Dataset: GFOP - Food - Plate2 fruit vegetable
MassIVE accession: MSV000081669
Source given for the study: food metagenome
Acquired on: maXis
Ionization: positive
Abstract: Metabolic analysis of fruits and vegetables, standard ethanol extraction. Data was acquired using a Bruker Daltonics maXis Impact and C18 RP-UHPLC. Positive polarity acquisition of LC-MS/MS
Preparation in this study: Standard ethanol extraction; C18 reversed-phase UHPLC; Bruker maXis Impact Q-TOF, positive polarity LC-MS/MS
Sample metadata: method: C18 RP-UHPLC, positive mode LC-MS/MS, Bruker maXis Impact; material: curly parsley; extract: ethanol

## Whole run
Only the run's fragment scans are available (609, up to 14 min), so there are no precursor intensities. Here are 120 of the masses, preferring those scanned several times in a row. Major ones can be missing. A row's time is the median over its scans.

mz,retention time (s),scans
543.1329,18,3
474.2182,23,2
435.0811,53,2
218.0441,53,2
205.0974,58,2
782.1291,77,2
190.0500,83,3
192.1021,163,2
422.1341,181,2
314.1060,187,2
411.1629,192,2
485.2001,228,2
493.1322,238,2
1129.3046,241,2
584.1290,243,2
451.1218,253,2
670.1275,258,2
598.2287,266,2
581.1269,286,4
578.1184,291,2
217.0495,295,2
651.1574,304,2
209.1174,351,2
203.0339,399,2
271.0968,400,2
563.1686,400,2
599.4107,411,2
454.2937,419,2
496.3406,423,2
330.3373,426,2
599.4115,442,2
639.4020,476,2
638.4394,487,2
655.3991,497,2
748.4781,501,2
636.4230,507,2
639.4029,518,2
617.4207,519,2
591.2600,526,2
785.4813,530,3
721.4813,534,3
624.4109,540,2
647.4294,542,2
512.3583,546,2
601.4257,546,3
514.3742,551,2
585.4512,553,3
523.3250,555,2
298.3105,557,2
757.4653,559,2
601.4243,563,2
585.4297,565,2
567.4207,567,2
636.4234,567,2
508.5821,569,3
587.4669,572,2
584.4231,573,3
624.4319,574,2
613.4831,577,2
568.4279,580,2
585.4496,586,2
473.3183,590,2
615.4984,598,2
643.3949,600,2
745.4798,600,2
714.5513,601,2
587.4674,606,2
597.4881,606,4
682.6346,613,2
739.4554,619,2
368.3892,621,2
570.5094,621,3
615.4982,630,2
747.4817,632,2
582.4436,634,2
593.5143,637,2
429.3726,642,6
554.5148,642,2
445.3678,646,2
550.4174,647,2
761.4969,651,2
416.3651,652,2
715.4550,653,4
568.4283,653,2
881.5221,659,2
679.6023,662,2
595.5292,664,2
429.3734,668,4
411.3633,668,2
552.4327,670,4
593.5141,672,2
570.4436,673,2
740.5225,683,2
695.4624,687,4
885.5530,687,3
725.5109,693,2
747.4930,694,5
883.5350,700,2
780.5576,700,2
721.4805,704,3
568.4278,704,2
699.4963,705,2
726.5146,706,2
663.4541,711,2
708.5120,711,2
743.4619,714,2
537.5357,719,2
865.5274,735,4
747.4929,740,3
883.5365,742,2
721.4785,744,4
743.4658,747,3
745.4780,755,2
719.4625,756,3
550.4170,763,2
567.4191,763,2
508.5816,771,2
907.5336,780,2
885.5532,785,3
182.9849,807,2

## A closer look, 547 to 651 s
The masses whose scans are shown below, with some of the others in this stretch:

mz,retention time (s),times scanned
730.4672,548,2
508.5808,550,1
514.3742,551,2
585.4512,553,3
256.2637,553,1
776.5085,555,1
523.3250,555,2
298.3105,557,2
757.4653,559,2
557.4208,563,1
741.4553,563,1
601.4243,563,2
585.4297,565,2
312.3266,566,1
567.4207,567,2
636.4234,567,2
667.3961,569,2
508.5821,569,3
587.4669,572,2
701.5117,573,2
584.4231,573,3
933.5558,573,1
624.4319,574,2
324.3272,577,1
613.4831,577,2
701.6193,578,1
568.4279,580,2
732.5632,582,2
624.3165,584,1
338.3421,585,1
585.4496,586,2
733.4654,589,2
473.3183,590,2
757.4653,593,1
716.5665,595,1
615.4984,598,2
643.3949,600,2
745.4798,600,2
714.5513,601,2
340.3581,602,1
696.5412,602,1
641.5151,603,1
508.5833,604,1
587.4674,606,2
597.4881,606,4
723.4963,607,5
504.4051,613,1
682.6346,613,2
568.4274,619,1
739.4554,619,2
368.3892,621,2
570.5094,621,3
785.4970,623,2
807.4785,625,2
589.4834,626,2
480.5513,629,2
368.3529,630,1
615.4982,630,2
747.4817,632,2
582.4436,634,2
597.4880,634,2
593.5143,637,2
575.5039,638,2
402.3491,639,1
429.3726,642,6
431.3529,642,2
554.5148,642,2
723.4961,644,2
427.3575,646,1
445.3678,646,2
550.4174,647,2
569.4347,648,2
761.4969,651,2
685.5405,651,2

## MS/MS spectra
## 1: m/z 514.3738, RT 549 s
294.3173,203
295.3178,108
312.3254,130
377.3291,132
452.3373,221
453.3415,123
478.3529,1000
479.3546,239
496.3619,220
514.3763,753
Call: Losses from the precursor: H2O to 496.3619, 2 H2O to 478.3529. No confident formula. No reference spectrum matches.

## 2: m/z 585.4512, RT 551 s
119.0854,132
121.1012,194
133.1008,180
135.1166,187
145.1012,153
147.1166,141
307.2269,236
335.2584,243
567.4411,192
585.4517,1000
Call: Composition C37H61O5+; not identified further. Likely class: Glycerolipids.
Peaks:
119.0854: C9H11+
121.1012: C9H13+
133.1008: C10H13+
135.1166: C10H15+
145.1012: C11H13+
147.1166: C11H15+
307.2269: C19H31O3+
335.2584: C21H35O3+
567.4411: C37H59O4+
585.4517: C37H61O5+ precursor

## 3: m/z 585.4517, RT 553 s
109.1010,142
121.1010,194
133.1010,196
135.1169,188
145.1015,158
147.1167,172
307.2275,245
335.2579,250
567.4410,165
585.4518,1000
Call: Composition C37H61O5+; not identified further.
Peaks:
109.1010: C8H13+
121.1010: C9H13+
133.1010: C10H13+
135.1169: C10H15+
145.1015: C11H13+
147.1167: C11H15+
307.2275: C19H31O3+
335.2579: C21H35O3+
567.4410: C37H59O4+
585.4518: C37H61O5+ precursor

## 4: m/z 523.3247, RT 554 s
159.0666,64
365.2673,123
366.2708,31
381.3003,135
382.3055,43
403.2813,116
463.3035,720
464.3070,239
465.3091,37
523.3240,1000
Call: Tentatively 2,3-diacetyloxypropyl 12-acetyloxyoctadecanoate, CCCCCCC(CCCCCCCCCCC(=O)OCC(COC(C)=O)OC(C)=O)OC(C)=O or a related isomer (C27H48O8, [M+Na]+).
Peaks:
381.3003: C23H41O4+
403.2813: C23H40NaO4+
463.3035: C25H44NaO6+
523.3240: C27H48NaO8+ precursor
Possible structures for C27H48O8 [M+Na]+ (probability):
2,3-diacetyloxypropyl 12-acetyloxyoctadecanoate, CCCCCCC(CCCCCCCCCCC(=O)OCC(COC(C)=O)OC(C)=O)OC(C)=O (0.37)
1,3-diacetyloxypropan-2-yl 12-acetyloxyoctadecanoate, CCCCCCC(CCCCCCCCCCC(=O)OC(COC(C)=O)COC(C)=O)OC(C)=O (0.07)
CCCCCCCC(CCCCCCCCCC(=O)OCC(COC(C)=O)OC(C)=O)OC(C)=O (0.06)
2,3-diacetyloxypropyl 3-acetyloxyoctadecanoate, CCCCCCCCCCCCCCCC(CC(=O)OCC(COC(C)=O)OC(C)=O)OC(C)=O (0.03)
something else (0.47)

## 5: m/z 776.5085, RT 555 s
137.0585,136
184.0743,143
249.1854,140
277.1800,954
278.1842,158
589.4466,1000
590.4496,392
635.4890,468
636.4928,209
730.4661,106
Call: Tentative composition C40H75NO11P+.
Peaks:
184.0743: C5H15NO4P+
249.1854: C16H25O2+
277.1800: C17H25O3+
589.4466: C36H61O6+
635.4890: C38H67O7+
730.4661: C38H69NO10P+

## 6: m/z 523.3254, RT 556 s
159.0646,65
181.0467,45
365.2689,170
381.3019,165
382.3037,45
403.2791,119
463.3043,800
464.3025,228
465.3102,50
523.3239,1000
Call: Tentatively 2,3-diacetyloxypropyl 12-acetyloxyoctadecanoate, CCCCCCC(CCCCCCCCCCC(=O)OCC(COC(C)=O)OC(C)=O)OC(C)=O or a related isomer (C27H48O8, [M+Na]+).
Peaks:
159.0646: C7H11O4+
181.0467: C7H10NaO4+
365.2689: C22H37O4+
523.3239: C27H48NaO8+ precursor
Possible structures for C27H48O8 [M+Na]+ (probability):
2,3-diacetyloxypropyl 12-acetyloxyoctadecanoate, CCCCCCC(CCCCCCCCCCC(=O)OCC(COC(C)=O)OC(C)=O)OC(C)=O (0.37)
1,3-diacetyloxypropan-2-yl 12-acetyloxyoctadecanoate, CCCCCCC(CCCCCCCCCCC(=O)OC(COC(C)=O)COC(C)=O)OC(C)=O (0.07)
CCCCCCCC(CCCCCCCCCC(=O)OCC(COC(C)=O)OC(C)=O)OC(C)=O (0.06)
2,3-diacetyloxypropyl 3-acetyloxyoctadecanoate, CCCCCCCCCCCCCCCC(CC(=O)OCC(COC(C)=O)OC(C)=O)OC(C)=O (0.03)
something else (0.47)

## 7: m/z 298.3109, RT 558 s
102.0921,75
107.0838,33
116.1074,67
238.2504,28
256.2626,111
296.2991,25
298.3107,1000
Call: Likely formula C19H39NO ([M+H]+, ion C19H40NO+).
Peaks:
102.0921: C5H12NO+
116.1074: C6H14NO+
256.2626: C16H34NO+
298.3107: C19H40NO+ precursor

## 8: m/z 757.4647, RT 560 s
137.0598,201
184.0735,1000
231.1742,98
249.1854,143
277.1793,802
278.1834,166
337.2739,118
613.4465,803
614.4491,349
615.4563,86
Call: Ranked ion formulas (unconfirmed): C42H65N2O10+, score 0.10. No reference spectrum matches.

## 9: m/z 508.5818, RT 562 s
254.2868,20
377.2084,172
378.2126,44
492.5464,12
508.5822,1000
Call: Tentative composition C35H74N+.

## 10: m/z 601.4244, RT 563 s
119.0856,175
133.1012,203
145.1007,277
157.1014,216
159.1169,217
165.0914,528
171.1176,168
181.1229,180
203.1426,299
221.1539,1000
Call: Composition C40H57O4+; not identified further. Likely class: Prenol lipids.
Peaks:
119.0856: C9H11+
133.1012: C10H13+
145.1007: C11H13+
157.1014: C12H13+
159.1169: C12H15+
165.0914: C10H13O2+
171.1176: C13H15+
181.1229: C11H17O2+
203.1426: C14H19O+
221.1539: C14H21O2+

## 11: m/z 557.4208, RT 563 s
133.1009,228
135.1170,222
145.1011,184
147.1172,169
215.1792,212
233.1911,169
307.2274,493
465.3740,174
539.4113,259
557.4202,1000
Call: Tentative composition C35H57O5+.
Peaks:
133.1009: C10H13+
135.1170: C10H15+
145.1011: C11H13+
147.1172: C11H15+
215.1792: C16H23+
233.1911: C16H25O+
307.2274: C19H31O3+
465.3740: C32H49O2+
539.4113: C35H55O4+
557.4202: C35H57O5+ precursor

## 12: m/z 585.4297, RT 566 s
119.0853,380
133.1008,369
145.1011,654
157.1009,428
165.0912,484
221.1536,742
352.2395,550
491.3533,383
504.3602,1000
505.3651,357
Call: Tentative composition C40H57O3+.
Peaks:
119.0853: C9H11+
133.1008: C10H13+
145.1011: C11H13+
157.1009: C12H13+
165.0912: C10H13O2+
221.1536: C14H21O2+
352.2395: C24H32O2+•
491.3533: C33H47O3+
504.3602: C34H48O3+•
Possible structures for C40H56O3 [M+H]+ (probability):
Antheraxanthin, CC(C=CC=C(C)C=CC1=C(C)CC(O)CC1(C)C)=CC=CC=C(C)C=CC=C(C)C=CC12OC1(C)CC(O)CC2(C)C (0.14)
capsanthin, CC(C=CC=C(C)C=CC(=O)C1(C)CC(O)CC1(C)C)=CC=CC=C(C)C=CC=C(C)C=CC1=C(C)CC(O)CC1(C)C (0.08)
Flavoxanthin, CC(C=CC=C(C)C=CC1C(C)=CC(O)CC1(C)C)=CC=CC=C(C)C=CC=C(C)C1C=C2C(C)(C)CC(O)CC2(C)O1 (0.04)
something else (0.74)

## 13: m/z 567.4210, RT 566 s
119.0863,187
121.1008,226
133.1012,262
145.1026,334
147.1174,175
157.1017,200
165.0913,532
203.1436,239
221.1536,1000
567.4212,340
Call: Composition C40H55O2+; not identified further. Likely class: Prenol lipids.
Peaks:
119.0863: C9H11+
121.1008: C9H13+
133.1012: C10H13+
147.1174: C11H15+
157.1017: C12H13+
165.0913: C10H13O2+
203.1436: C14H19O+
221.1536: C14H21O2+
567.4212: C40H55O2+ precursor
Possible structures for C40H54O2 [M+H]+ (probability):
CC(C=CC=C(C)C=CC1=C(C)CC(O)CC1(C)C)=CC=CC=C(C)C=CC=C(C)C=CC1C(C)=CC(=O)CC1(C)C (0.13)
something else (0.87)

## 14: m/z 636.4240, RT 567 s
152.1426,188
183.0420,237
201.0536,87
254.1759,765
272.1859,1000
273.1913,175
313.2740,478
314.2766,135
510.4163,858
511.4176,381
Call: Likely formula C32H62NO9P ([M+H]+, ion C32H63NO9P+).
Peaks:
152.1426: C10H18N+
183.0420: C5H12O5P+
201.0536: C12H9O3+
254.1759: C14H24NO3+
272.1859: C14H26NO4+
313.2740: C19H37O3+
510.4163: C30H56NO5+

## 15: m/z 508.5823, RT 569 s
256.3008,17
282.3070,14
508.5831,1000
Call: Composition C35H74N+; not identified further. A better scan would help confirm this.
Peaks:
256.3008: C17H38N+
508.5831: C35H74N+ precursor
Possible structures (probability):
N-heptadecyl-N-methylheptadecan-1-amine, CCCCCCCCCCCCCCCCCN(C)CCCCCCCCCCCCCCCCC as [M+H]+ (0.10)
heptadecyl-hexadecyl-dimethylazanium, CCCCCCCCCCCCCCCCC[N+](C)(C)CCCCCCCCCCCCCCCC as [M]+ (0.05)
N-heptadecan-2-yloctadecan-1-amine, CCCCCCCCCCCCCCCCCCNC(C)CCCCCCCCCCCCCCC as [M+H]+ (0.04)
something else (0.81)

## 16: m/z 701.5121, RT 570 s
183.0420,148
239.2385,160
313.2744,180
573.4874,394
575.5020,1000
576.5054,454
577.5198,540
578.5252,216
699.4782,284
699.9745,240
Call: Tentatively CCCCCC=CCC=CCCCCCCCC(=O)OCC(COP(=O)(O)OCC)OC(=O)CCCCCCCCCCCCCCC or a related isomer (C39H73O8P, [M+H]+).
Peaks:
183.0420: C5H12O5P+
313.2744: C19H37O3+
573.4874: C37H65O4+
575.5020: C37H67O4+
577.5198: C37H69O4+

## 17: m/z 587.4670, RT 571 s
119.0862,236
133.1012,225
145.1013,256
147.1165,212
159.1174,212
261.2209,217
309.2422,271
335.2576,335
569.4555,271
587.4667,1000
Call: Composition C37H63O5+; not identified further.
Peaks:
119.0862: C9H11+
133.1012: C10H13+
145.1013: C11H13+
147.1165: C11H15+
159.1174: C12H15+
261.2209: C18H29O+
309.2422: C19H33O3+
335.2576: C21H35O3+
569.4555: C37H61O4+
587.4667: C37H63O5+ precursor

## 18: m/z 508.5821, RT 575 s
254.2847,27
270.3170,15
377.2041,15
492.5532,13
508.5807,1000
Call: Composition C35H74N+; not identified further.

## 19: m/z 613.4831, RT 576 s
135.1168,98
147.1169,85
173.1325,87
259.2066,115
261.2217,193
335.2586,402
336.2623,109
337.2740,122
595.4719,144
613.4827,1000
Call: Composition C39H65O5+; not identified further.
Peaks:
135.1168: C10H15+
147.1169: C11H15+
173.1325: C13H17+
259.2066: C18H27O+
261.2217: C18H29O+
335.2586: C21H35O3+
337.2740: C21H37O3+
595.4719: C39H63O4+
613.4827: C39H65O5+ precursor

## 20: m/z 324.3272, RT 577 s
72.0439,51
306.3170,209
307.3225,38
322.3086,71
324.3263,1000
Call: Likely formula C21H41NO ([M+H]+, ion C21H42NO+).
Peaks:
72.0439: C3H6NO+
306.3170: C21H40N+
324.3263: C21H42NO+ precursor

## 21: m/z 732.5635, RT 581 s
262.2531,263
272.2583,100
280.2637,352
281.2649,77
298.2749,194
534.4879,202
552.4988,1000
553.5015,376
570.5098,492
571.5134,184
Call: Likely formula C40H77NO10 ([M+H]+, ion C40H78NO10+). Likely class: Sphingolipids.
Peaks:
262.2531: C18H32N+
272.2583: C16H34NO2+
280.2637: C18H34NO+
298.2749: C18H36NO2+
534.4879: C34H64NO3+
552.4988: C34H66NO4+
570.5098: C34H68NO5+

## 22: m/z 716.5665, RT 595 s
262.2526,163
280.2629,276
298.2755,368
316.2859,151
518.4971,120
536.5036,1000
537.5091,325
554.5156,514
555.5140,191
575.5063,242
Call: Likely formula C40H77NO9 ([M+H]+, ion C40H78NO9+).
Peaks:
262.2526: C18H32N+
280.2629: C18H34NO+
298.2755: C18H36NO2+
316.2859: C18H38NO3+
536.5036: C34H66NO3+
554.5156: C34H68NO4+
555.5140: C38H67O2+

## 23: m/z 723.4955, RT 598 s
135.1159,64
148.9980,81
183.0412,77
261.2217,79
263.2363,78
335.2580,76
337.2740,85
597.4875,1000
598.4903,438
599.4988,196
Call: Likely formula C41H71O8P ([M+H]+, ion C41H72O8P+).
Peaks:
135.1159: C10H15+
183.0412: C5H12O5P+
261.2217: C18H29O+
263.2363: C18H31O+
335.2580: C21H35O3+
337.2740: C21H37O3+

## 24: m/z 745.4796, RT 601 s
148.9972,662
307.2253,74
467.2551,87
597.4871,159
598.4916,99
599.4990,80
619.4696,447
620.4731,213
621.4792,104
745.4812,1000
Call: Likely formula C41H71O8P ([M+Na]+, ion C41H71NaO8P+).
Peaks:
148.9972: C2H7NaO4P+
598.4916: C37H67NaO4+•
599.4990: C37H68NaO4+
745.4812: C41H71NaO8P+ precursor

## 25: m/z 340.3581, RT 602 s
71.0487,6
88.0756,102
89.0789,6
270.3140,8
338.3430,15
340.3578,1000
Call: Likely formula C22H45NO ([M+H]+, ion C22H46NO+).
Peaks:
71.0487: C4H7O+
88.0756: C4H10NO+
340.3578: C22H46NO+ precursor
Possible structures for C22H45NO [M+H]+ (probability):
N-octadecylbutanamide, CCCCCCCCCCCCCCCCCCNC(=O)CCC (0.06)
2-methyl-N-octadecylpropanamide, CCCCCCCCCCCCCCCCCCNC(=O)C(C)C (0.04)
4-octadecylmorpholine, CCCCCCCCCCCCCCCCCCN1CCOCC1 (0.03)
something else (0.87)

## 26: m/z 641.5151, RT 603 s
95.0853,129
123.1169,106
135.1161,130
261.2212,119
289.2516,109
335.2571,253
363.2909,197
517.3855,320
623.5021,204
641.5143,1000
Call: Composition C41H69O5+; not identified further.
Peaks:
95.0853: C7H11+
123.1169: C9H15+
135.1161: C10H15+
261.2212: C18H29O+
289.2516: C20H33O+
335.2571: C21H35O3+
363.2909: C23H39O3+
623.5021: C41H67O4+
641.5143: C41H69O5+ precursor

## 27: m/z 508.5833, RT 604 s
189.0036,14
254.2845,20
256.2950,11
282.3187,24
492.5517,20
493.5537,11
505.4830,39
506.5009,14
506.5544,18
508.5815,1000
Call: Tentative composition C35H74N+. A better scan would help confirm this.

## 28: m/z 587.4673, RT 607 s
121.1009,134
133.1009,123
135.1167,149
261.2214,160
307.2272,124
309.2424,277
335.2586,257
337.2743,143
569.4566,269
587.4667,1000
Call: Composition C37H63O5+; not identified further. Likely class: Glycerolipids.
Peaks:
121.1009: C9H13+
133.1009: C10H13+
135.1167: C10H15+
261.2214: C18H29O+
307.2272: C19H31O3+
309.2424: C19H33O3+
335.2586: C21H35O3+
337.2743: C21H37O3+
569.4566: C37H61O4+
587.4667: C37H63O5+ precursor

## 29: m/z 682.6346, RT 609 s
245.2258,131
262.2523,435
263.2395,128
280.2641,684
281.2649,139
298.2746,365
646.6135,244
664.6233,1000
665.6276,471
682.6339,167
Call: Likely formula C42H83NO5 ([M+H]+, ion C42H84NO5+). Likely class: Sphingolipids.
Peaks:
245.2258: C18H29+
262.2523: C18H32N+
280.2641: C18H34NO+
298.2746: C18H36NO2+
646.6135: C42H80NO3+
664.6233: C42H82NO4+
682.6339: C42H84NO5+ precursor

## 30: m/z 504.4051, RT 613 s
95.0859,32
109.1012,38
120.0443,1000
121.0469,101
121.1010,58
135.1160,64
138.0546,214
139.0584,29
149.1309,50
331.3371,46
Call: Tentative composition C31H54NO4+.
Peaks:
120.0443: C7H6NO+
121.1010: C9H13+
135.1160: C10H15+
138.0546: C7H8NO2+
331.3371: C24H43+

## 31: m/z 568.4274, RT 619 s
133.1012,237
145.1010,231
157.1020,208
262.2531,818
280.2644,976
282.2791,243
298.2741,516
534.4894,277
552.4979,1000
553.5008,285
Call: Fragments with one fitting formula: 145.1010 C11H13+, 133.1012 C10H13+. No confident formula. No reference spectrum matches.

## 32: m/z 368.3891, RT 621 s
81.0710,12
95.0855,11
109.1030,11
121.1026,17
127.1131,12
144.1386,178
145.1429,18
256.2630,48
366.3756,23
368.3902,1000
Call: Likely formula C24H49NO ([M+H]+, ion C24H50NO+). A better scan would help confirm this.
Peaks:
95.0855: C7H11+
144.1386: C8H18NO+
256.2630: C16H34NO+
368.3902: C24H50NO+ precursor
Possible structures for C24H49NO [M+H]+ (probability):
N-hexadecyloctanamide, CCCCCCCCCCCCCCCCNC(=O)CCCCCCC (0.41)
something else (0.59)

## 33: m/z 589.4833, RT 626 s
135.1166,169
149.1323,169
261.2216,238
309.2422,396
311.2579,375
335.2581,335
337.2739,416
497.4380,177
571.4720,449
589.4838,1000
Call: Composition C37H65O5+; not identified further. Likely class: Glycerolipids.
Peaks:
135.1166: C10H15+
149.1323: C11H17+
261.2216: C18H29O+
309.2422: C19H33O3+
311.2579: C19H35O3+
335.2581: C21H35O3+
337.2739: C21H37O3+
571.4720: C37H63O4+
589.4838: C37H65O5+ precursor

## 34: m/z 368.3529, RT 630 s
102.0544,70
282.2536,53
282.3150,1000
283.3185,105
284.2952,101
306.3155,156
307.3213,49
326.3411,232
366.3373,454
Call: Tentative composition C23H46NO2+.
Peaks:
102.0544: C4H8NO2+
282.3150: C19H40N+
284.2952: C18H38NO+
306.3155: C21H40N+
326.3411: C21H44NO+

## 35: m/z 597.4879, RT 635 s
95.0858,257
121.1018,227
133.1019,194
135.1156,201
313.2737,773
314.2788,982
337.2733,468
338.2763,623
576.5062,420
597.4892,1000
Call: Fragments with one fitting formula: 133.1019 C10H13+, 121.1018 C9H13+, 95.0858 C7H11+. No confident formula. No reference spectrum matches.

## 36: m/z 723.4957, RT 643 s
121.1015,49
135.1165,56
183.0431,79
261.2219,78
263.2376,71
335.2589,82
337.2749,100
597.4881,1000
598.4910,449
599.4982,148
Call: Likely formula C41H71O8P ([M+H]+, ion C41H72O8P+).
Peaks:
121.1015: C9H13+
135.1165: C10H15+
183.0431: C12H7O2+
261.2219: C18H29O+
263.2376: C18H31O+
335.2589: C21H35O3+
337.2749: C21H37O3+

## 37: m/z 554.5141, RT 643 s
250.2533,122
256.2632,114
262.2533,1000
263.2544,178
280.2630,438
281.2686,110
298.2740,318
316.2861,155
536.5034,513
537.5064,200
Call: Composition C34H68NO4+; not identified further.
Peaks:
250.2533: C17H32N+
256.2632: C16H34NO+
262.2533: C18H32N+
280.2630: C18H34NO+
298.2740: C18H36NO2+
316.2861: C18H38NO3+
536.5034: C34H66NO3+

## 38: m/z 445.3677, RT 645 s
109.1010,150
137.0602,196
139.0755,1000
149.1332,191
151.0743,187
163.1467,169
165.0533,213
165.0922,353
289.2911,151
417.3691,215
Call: Tentative composition C29H49O3+. This ion alone may not settle the call.
Peaks:
109.1010: C8H13+
137.0602: C8H9O2+
139.0755: C8H11O2+
149.1332: C11H17+

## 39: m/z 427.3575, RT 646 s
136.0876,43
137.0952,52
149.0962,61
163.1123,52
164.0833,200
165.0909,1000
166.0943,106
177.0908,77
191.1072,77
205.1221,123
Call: Composition C29H47O2+; not identified further.
Peaks:
137.0952: C9H13O+
149.0962: C10H13O+
163.1123: C11H15O+
164.0833: C10H12O2+•
165.0909: C10H13O2+
177.0908: C11H13O2+
191.1072: C12H15O2+
205.1221: C13H17O2+
Possible structures for C29H46O2 [M+H]+ (probability):
CC(C)=CCCC(C)=CCCC(C)CCCC1(C)CCc2c(C)c(O)c(C)c(C)c2O1 (0.48)
something else (0.52)

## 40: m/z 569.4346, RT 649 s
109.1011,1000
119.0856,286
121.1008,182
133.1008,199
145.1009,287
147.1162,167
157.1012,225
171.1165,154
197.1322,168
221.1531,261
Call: Likely formula C40H56O2 ([M+H]+, ion C40H57O2+).
Peaks:
109.1011: C8H13+
119.0856: C9H11+
121.1008: C9H13+
133.1008: C10H13+
145.1009: C11H13+
147.1162: C11H15+
157.1012: C12H13+
171.1165: C13H15+
197.1322: C15H17+
221.1531: C14H21O2+

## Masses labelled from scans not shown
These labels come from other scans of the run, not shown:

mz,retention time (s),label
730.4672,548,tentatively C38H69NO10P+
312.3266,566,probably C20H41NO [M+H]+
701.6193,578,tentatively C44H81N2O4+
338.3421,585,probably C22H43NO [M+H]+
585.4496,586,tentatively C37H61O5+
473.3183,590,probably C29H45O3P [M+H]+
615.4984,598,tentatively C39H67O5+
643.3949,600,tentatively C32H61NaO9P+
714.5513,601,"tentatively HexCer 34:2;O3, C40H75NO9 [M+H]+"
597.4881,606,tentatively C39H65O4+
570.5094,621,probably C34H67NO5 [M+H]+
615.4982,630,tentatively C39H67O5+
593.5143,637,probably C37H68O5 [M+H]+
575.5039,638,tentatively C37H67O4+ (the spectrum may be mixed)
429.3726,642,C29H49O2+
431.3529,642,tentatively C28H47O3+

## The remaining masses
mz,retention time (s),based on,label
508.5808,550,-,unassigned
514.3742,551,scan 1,unassigned
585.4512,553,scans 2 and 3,C37H61O5+
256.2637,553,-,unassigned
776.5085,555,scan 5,tentatively C40H75NO11P+
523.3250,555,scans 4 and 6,"tentatively 2,3-diacetyloxypropyl 12-acetyloxyoctadecanoate or an isomer, C27H48O8 [M+Na]+"
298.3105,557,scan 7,probably C19H39NO [M+H]+
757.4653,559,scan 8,unassigned
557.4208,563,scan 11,tentatively C35H57O5+
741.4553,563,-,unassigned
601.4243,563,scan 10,C40H57O4+
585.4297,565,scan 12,tentatively C40H57O3+
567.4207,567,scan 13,C40H55O2+
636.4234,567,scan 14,probably C32H62NO9P [M+H]+
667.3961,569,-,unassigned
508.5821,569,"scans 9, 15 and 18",tentatively C35H74N+
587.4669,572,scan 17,C37H63O5+
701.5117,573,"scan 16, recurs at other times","tentatively CCCCCC=CCC=CCCCCCCCC(=O)OCC(COP(=O)(O)OCC)OC(=O)CCCCCCCCCCCCCCC or an isomer, C39H73O8P [M+H]+ (perhaps background, or a peak's tail)"
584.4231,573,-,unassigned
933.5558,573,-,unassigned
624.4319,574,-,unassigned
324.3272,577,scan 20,probably C21H41NO [M+H]+
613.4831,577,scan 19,C39H65O5+
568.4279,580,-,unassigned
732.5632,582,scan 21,probably C40H77NO10 [M+H]+
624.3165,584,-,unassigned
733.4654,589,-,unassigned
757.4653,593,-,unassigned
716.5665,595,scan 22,probably C40H77NO9 [M+H]+
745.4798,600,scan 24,probably C41H71O8P [M+Na]+
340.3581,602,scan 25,probably C22H45NO [M+H]+
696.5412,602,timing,probably [M+H-H2O]+ of the molecule that gives 714.5513 (tentatively HexCer 34:2;O3)
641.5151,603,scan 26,C41H69O5+
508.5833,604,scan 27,tentatively C35H74N+
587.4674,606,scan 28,C37H63O5+
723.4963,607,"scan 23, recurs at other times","probably C41H71O8P [M+H]+ (perhaps background, or a peak's tail)"
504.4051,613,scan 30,tentatively C31H54NO4+
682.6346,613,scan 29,probably C42H83NO5 [M+H]+
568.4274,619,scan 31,unassigned
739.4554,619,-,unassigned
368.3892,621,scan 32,probably C24H49NO [M+H]+
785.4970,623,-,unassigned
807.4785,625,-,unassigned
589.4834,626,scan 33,C37H65O5+
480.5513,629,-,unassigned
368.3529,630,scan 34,tentatively C23H46NO2+
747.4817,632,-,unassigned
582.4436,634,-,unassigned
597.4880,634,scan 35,unassigned
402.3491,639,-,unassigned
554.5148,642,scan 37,C34H68NO4+
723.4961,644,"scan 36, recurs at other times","probably C41H71O8P [M+H]+ (perhaps background, or a peak's tail)"
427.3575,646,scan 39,C29H47O2+
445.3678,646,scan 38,tentatively C29H49O3+
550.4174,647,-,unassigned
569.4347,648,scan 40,probably C40H56O2 [M+H]+
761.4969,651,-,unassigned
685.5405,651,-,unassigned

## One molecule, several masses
- At 601 s, 2 masses probably come from one molecule, tentatively HexCer 34:2;O3 (C40H75NO9): 714.5513 [M+H]+ and 696.5412 [M+H-H2O]+.